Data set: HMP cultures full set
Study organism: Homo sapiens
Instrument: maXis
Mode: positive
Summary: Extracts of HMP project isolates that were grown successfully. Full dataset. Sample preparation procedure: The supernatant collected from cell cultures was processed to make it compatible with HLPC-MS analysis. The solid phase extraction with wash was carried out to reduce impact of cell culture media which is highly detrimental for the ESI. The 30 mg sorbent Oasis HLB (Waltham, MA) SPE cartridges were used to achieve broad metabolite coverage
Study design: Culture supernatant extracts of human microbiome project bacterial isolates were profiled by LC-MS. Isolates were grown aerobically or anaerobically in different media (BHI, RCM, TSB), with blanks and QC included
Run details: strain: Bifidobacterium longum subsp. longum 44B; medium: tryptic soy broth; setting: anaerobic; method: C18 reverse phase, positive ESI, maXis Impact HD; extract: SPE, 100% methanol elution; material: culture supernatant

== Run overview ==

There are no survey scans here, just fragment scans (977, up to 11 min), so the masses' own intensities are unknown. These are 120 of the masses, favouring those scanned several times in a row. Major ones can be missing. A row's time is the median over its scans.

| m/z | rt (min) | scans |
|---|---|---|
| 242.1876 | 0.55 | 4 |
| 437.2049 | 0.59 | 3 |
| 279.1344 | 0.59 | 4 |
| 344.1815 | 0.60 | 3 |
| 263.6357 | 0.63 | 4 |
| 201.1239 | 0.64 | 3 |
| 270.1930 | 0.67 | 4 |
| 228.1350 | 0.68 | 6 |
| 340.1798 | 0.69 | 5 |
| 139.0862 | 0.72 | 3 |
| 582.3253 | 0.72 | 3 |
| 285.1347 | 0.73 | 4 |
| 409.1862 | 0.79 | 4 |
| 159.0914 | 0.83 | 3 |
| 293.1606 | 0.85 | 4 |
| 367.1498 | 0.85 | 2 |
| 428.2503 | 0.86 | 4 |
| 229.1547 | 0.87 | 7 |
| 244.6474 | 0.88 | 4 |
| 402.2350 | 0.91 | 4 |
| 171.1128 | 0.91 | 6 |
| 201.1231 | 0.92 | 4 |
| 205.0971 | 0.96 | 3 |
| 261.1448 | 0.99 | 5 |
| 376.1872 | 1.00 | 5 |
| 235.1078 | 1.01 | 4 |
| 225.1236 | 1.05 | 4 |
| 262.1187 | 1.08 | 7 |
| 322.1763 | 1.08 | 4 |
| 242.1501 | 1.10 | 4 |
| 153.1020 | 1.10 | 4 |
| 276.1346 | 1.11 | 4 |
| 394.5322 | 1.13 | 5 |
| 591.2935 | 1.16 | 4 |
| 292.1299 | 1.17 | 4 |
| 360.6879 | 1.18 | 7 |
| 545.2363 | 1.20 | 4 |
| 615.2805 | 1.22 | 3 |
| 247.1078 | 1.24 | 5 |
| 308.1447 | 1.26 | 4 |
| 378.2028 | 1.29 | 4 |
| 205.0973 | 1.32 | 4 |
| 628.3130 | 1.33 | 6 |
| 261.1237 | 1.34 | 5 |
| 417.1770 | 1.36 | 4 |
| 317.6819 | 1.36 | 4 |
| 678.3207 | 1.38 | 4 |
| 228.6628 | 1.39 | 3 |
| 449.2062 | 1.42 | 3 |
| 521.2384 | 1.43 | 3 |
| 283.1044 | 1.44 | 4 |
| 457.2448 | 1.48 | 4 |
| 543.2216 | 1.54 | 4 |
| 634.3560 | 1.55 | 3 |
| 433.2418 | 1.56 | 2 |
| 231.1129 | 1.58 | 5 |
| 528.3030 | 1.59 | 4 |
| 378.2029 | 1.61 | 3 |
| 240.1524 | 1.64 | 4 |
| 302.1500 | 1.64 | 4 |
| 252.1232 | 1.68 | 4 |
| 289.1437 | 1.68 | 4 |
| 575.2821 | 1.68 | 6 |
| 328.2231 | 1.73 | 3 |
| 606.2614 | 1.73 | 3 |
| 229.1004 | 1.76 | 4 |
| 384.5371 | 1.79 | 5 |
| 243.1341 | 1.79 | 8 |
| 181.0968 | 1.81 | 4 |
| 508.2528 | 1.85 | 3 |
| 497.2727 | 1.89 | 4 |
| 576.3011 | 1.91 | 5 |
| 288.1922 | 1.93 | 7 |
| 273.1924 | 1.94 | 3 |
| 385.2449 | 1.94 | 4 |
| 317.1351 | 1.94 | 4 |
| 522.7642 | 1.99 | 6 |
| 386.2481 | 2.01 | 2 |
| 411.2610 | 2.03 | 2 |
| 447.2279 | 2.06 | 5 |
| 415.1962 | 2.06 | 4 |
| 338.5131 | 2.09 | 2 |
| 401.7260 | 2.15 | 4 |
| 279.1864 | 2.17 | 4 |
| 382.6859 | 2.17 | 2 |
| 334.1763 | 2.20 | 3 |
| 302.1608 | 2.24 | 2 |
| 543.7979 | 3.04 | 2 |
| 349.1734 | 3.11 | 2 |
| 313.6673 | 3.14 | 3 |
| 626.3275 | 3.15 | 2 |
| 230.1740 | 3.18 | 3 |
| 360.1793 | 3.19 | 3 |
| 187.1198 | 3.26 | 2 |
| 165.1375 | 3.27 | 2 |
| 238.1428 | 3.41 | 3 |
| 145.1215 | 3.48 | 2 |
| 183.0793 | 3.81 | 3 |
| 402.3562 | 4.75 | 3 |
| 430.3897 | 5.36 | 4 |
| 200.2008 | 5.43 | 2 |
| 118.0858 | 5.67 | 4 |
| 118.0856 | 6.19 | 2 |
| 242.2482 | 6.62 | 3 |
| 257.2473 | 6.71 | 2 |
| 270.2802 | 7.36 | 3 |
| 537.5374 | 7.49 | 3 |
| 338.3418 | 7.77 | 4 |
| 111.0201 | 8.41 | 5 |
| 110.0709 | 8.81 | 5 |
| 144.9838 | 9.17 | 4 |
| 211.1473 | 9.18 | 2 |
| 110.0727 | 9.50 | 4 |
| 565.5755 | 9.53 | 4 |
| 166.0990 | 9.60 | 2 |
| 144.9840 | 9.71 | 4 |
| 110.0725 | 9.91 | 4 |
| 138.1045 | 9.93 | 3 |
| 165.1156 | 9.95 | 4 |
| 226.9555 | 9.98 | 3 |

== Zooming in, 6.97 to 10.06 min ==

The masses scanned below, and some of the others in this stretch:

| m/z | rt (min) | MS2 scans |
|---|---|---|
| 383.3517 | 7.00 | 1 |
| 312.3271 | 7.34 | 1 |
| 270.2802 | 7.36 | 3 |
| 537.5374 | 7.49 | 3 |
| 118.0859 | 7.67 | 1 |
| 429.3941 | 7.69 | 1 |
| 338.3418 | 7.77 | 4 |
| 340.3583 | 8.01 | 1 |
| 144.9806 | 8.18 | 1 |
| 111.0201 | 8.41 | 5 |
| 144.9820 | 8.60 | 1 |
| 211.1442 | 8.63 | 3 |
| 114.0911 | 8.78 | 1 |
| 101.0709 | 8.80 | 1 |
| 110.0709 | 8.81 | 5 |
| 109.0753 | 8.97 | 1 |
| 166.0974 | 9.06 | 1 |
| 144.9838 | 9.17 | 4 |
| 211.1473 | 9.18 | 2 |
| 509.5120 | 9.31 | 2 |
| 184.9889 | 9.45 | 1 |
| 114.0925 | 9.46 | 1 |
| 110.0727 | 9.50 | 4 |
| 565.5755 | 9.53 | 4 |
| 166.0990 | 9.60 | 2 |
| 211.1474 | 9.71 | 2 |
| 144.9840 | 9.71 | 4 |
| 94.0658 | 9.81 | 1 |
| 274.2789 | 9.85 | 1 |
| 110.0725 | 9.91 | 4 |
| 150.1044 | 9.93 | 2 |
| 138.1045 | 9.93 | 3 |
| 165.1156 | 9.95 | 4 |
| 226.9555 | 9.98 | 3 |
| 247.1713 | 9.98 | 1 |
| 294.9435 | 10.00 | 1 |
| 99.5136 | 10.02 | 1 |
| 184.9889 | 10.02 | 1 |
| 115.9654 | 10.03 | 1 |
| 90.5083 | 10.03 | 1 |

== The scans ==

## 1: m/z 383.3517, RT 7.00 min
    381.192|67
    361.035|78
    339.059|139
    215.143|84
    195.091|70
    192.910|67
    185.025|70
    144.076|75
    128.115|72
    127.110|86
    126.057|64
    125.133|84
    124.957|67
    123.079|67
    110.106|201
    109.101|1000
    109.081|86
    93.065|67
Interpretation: The ion is C24H47O3+. (p = 0.98).
Peak formulas, by exact mass: 127.110 C8H15O+; 125.133 C9H17+; 123.079 C8H11O+; 109.101 C8H13+

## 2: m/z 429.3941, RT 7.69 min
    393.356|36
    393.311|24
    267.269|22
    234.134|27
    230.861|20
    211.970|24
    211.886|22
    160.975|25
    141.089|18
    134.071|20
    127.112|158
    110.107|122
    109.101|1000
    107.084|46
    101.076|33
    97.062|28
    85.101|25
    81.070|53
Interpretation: C26H53O4+; most likely C26H52O4 as [M+H]+. No structure assigned. (p = 0.97). Class: Fatty Acyls.
Peak formulas, by exact mass: 127.112 C8H15O+; 109.101 C8H13+; 107.084 C8H11+; 81.070 C6H9+

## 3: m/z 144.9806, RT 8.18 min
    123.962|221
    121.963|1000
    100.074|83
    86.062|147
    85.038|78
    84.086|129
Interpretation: Ion formula probably C2H7ClO3P+. A better scan would help confirm this. Some main peaks are unassigned, so the spectrum may be mixed.

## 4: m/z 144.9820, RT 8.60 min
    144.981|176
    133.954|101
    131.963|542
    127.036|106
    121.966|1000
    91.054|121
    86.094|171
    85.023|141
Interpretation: Ion formula probably C2H7ClO3P+. A better scan would help confirm this. Some main peaks are unassigned, so the spectrum may be mixed.

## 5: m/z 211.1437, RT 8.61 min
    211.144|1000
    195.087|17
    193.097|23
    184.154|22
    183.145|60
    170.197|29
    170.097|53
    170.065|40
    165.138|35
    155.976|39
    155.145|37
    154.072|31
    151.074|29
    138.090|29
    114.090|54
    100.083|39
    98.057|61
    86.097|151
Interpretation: C11H19N2O2+; most likely C11H18N2O2 as [M+H]+. No structure assigned.

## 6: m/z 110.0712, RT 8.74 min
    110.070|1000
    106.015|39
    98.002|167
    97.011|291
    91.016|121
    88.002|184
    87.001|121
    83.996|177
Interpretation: Ion formula probably C5H8N3+. A better scan would help confirm this.

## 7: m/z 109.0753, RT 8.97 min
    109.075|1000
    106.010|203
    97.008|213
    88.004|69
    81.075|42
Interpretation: Ion formula probably C6H9N2+. A better scan would help confirm this.

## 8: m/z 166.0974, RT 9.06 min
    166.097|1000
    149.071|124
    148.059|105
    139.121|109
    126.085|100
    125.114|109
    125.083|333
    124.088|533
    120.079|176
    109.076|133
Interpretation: C8H12N3O+; most likely C8H11N3O as [M+H]+. No structure assigned.

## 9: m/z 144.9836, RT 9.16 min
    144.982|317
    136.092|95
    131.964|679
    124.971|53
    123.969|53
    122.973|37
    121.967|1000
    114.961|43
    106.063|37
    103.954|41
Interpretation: Ion formula probably C5H2N2NaS+. A better scan would help confirm this. Some main peaks are unassigned, so the spectrum may be mixed.

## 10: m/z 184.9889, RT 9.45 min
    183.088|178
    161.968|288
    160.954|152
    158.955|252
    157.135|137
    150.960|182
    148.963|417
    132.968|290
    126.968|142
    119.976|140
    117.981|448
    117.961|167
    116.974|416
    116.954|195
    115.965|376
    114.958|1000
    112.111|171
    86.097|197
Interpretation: Formula: undetermined. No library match.

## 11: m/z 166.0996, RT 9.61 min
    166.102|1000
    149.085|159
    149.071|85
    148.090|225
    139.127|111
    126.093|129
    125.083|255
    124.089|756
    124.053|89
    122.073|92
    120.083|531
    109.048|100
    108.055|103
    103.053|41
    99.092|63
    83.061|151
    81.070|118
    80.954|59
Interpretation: Neutral losses: C2H2O to 124.089, C3H6 to 124.053. Low-mass fragments fit 99.092 C5H11N2+, 81.070 C6H9+. Formula: undetermined. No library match.

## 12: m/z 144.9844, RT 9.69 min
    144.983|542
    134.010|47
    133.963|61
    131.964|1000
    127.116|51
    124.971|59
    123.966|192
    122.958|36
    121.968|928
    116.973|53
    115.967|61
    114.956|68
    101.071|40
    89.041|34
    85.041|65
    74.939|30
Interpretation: Reads as inorganic or metal-containing ion. A better scan would help confirm this. (p = 0.55)

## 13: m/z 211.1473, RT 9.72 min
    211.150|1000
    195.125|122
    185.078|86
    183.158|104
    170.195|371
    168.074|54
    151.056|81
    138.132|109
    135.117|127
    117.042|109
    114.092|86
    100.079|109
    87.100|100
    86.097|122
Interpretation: Low-mass fragments fit 135.117 C10H15+. Formula: undetermined. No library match.

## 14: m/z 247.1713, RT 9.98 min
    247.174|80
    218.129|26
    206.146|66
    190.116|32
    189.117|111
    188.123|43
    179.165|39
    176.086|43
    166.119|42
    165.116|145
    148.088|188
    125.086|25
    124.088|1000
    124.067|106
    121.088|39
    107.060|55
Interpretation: Ion formula probably C16H23O2+. A better scan would help confirm this. (p = 0.86).
Peak formulas, by exact mass: 148.088 C10H12O+•

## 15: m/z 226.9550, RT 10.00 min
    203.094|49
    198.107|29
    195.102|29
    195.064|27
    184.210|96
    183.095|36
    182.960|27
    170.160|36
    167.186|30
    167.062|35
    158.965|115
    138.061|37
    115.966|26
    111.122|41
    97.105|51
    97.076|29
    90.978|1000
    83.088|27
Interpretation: Reads as inorganic or metal-containing ion. A better scan would help confirm this. (p = 0.58)

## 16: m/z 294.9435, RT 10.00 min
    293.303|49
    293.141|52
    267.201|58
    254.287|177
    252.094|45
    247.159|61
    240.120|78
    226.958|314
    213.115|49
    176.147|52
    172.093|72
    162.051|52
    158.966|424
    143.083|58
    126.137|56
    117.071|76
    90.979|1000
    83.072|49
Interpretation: Reads as inorganic or metal-containing ion. (p = 0.80)

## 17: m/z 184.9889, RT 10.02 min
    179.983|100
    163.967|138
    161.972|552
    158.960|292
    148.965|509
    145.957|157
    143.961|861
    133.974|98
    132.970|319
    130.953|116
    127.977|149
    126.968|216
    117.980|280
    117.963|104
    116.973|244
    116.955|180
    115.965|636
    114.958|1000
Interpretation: Reads as inorganic or metal-containing ion. (p = 0.80)

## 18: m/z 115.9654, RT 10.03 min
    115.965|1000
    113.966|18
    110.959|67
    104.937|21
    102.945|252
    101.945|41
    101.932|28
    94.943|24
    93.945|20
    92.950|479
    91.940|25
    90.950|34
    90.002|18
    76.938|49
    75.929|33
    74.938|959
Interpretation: Reads as inorganic or metal-containing ion. (p = 0.80)

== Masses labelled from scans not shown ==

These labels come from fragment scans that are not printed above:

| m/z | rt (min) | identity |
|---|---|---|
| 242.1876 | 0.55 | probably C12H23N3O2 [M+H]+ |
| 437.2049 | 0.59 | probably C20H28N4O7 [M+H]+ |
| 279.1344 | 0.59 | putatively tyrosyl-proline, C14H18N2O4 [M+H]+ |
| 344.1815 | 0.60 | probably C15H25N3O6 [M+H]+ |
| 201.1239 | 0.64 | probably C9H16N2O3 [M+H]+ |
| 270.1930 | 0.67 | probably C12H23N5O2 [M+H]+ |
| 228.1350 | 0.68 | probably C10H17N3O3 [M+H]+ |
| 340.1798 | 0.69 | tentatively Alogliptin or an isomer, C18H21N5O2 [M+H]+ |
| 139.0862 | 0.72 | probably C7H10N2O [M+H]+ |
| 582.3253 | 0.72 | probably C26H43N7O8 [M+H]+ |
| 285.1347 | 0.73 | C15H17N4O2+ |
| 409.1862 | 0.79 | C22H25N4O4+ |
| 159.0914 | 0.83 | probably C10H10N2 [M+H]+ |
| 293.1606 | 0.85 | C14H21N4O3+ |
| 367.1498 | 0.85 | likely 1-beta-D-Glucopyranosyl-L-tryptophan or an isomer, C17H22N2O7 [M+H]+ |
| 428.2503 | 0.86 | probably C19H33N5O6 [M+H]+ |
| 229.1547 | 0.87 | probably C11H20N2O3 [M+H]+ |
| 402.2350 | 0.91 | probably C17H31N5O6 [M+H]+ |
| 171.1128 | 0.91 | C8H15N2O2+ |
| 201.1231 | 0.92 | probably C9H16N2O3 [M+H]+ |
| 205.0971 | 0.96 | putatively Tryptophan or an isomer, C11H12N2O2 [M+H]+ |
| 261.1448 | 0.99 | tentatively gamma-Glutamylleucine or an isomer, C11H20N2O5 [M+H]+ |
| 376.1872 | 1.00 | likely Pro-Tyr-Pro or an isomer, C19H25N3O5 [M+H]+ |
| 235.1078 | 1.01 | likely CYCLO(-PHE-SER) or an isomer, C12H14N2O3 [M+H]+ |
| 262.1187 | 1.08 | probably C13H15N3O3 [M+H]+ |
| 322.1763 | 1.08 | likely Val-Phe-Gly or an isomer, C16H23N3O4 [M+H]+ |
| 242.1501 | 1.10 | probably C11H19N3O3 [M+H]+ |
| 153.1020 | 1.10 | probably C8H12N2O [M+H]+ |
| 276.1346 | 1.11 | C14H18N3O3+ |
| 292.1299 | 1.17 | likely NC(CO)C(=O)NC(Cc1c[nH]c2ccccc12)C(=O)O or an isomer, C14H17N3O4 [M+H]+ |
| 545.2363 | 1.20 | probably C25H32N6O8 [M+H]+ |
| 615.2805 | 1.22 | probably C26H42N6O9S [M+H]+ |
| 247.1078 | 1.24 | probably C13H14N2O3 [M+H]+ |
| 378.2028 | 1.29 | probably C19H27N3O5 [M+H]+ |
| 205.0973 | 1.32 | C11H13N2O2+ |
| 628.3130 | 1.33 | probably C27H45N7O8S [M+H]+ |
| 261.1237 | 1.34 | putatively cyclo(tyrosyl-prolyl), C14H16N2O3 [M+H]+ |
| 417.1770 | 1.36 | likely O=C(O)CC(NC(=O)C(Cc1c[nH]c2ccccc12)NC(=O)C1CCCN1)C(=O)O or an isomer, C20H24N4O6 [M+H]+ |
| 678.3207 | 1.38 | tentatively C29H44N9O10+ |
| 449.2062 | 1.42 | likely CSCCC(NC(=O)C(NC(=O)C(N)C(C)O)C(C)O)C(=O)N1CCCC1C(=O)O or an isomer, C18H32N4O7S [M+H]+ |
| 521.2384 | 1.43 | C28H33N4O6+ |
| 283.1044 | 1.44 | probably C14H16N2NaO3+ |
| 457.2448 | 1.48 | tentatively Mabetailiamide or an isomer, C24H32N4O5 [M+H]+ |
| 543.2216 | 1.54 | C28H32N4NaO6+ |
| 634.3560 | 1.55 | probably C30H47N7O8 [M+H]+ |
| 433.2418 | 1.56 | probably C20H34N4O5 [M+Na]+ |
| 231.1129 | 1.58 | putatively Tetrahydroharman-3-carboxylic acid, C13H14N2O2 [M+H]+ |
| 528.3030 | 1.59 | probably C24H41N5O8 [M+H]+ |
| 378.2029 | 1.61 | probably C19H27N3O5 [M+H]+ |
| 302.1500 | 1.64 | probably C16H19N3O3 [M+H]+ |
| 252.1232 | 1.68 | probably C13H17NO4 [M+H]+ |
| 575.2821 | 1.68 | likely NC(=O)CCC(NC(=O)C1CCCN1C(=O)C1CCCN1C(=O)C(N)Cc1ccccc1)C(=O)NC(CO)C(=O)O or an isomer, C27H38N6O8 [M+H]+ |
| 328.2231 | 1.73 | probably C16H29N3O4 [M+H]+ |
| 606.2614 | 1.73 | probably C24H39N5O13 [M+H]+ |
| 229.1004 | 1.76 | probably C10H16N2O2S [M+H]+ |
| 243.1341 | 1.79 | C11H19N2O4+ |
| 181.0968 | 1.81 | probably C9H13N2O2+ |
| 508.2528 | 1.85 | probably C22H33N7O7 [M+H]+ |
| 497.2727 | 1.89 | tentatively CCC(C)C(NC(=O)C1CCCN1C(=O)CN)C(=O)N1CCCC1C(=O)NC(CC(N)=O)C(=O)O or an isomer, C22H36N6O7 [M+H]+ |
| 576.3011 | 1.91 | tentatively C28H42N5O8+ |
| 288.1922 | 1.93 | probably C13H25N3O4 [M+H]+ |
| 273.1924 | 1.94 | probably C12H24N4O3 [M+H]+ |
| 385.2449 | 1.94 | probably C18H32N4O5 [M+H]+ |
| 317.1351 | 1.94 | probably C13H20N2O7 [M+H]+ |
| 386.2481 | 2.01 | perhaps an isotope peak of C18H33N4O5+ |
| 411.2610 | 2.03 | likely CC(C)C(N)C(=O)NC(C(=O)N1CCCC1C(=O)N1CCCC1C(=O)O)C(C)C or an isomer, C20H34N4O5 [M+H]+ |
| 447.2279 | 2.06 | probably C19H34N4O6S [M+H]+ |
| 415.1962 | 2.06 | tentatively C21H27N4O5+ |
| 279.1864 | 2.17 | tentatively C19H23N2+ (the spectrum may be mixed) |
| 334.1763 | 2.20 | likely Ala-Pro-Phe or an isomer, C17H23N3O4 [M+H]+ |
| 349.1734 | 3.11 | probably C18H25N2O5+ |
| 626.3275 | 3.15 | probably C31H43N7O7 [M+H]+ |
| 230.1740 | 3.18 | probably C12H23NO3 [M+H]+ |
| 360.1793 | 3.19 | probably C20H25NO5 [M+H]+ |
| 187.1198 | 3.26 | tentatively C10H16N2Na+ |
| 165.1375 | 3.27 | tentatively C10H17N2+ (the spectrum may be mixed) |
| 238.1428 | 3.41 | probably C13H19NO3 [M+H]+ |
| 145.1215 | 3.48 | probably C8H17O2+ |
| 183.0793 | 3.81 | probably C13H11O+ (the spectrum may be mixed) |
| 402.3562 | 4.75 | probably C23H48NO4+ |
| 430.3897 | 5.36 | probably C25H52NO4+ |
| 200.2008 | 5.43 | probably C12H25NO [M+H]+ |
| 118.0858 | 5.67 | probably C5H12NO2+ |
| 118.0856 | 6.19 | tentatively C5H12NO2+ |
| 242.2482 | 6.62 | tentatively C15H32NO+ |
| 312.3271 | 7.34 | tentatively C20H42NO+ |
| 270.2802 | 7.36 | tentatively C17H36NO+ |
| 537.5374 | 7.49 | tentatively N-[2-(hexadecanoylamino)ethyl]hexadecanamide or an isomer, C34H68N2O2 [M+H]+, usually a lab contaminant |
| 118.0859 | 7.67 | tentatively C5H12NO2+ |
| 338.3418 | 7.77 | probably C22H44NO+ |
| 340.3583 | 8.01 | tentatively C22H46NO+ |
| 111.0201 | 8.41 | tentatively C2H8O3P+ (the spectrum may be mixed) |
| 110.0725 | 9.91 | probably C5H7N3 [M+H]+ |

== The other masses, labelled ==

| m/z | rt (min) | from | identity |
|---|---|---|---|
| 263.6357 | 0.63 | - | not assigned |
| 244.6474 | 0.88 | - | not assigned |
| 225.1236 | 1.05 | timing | probably [M+H-NH3]+ of the molecule that gives 242.1501 (C11H19N3O3) |
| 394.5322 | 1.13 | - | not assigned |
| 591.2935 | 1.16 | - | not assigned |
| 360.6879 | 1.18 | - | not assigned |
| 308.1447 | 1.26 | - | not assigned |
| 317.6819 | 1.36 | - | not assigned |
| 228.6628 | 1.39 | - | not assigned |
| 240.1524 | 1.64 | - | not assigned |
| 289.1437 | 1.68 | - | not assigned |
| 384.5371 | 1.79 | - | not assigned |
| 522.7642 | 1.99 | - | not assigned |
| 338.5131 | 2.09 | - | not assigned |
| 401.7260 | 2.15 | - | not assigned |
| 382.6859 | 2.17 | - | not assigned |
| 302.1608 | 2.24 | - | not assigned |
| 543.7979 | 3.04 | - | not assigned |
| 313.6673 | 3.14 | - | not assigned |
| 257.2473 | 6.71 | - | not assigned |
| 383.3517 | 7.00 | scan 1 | C24H47O3+ |
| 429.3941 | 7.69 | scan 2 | probably C26H52O4 [M+H]+ |
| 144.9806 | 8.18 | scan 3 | tentatively C2H7ClO3P+ (the spectrum may be mixed) |
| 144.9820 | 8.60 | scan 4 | tentatively C2H7ClO3P+ (the spectrum may be mixed) |
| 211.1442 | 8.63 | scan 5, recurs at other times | probably C11H18N2O2 [M+H]+ (perhaps background, or a peak's tail) |
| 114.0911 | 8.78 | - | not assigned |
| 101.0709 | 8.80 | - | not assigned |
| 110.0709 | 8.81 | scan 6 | tentatively C5H8N3+ |
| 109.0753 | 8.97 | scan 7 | tentatively C6H9N2+ |
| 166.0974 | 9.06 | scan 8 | probably C8H11N3O [M+H]+ |
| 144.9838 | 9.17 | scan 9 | tentatively C5H2N2NaS+ (the spectrum may be mixed) |
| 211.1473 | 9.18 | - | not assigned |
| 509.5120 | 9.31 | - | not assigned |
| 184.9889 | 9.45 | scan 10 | not assigned |
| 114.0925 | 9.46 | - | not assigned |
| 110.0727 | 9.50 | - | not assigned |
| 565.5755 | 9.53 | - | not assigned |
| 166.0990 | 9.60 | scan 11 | not assigned |
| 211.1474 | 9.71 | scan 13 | not assigned |
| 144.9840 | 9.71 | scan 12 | probably an inorganic or metal-containing ion |
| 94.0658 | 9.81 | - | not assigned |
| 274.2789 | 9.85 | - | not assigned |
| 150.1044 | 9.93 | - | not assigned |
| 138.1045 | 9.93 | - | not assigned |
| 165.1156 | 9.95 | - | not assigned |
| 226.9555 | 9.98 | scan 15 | probably an inorganic or metal-containing ion |
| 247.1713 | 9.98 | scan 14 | tentatively C16H23O2+ |
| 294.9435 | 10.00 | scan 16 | probably an inorganic or metal-containing ion |
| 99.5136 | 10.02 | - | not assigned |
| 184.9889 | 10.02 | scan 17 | probably an inorganic or metal-containing ion |
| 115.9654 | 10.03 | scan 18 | probably an inorganic or metal-containing ion |
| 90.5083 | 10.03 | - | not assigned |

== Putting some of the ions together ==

- At 1.10 min, 2 masses probably come from one molecule, C11H19N3O3: 242.1501 [M+H]+ and 225.1236 [M+H-NH3]+.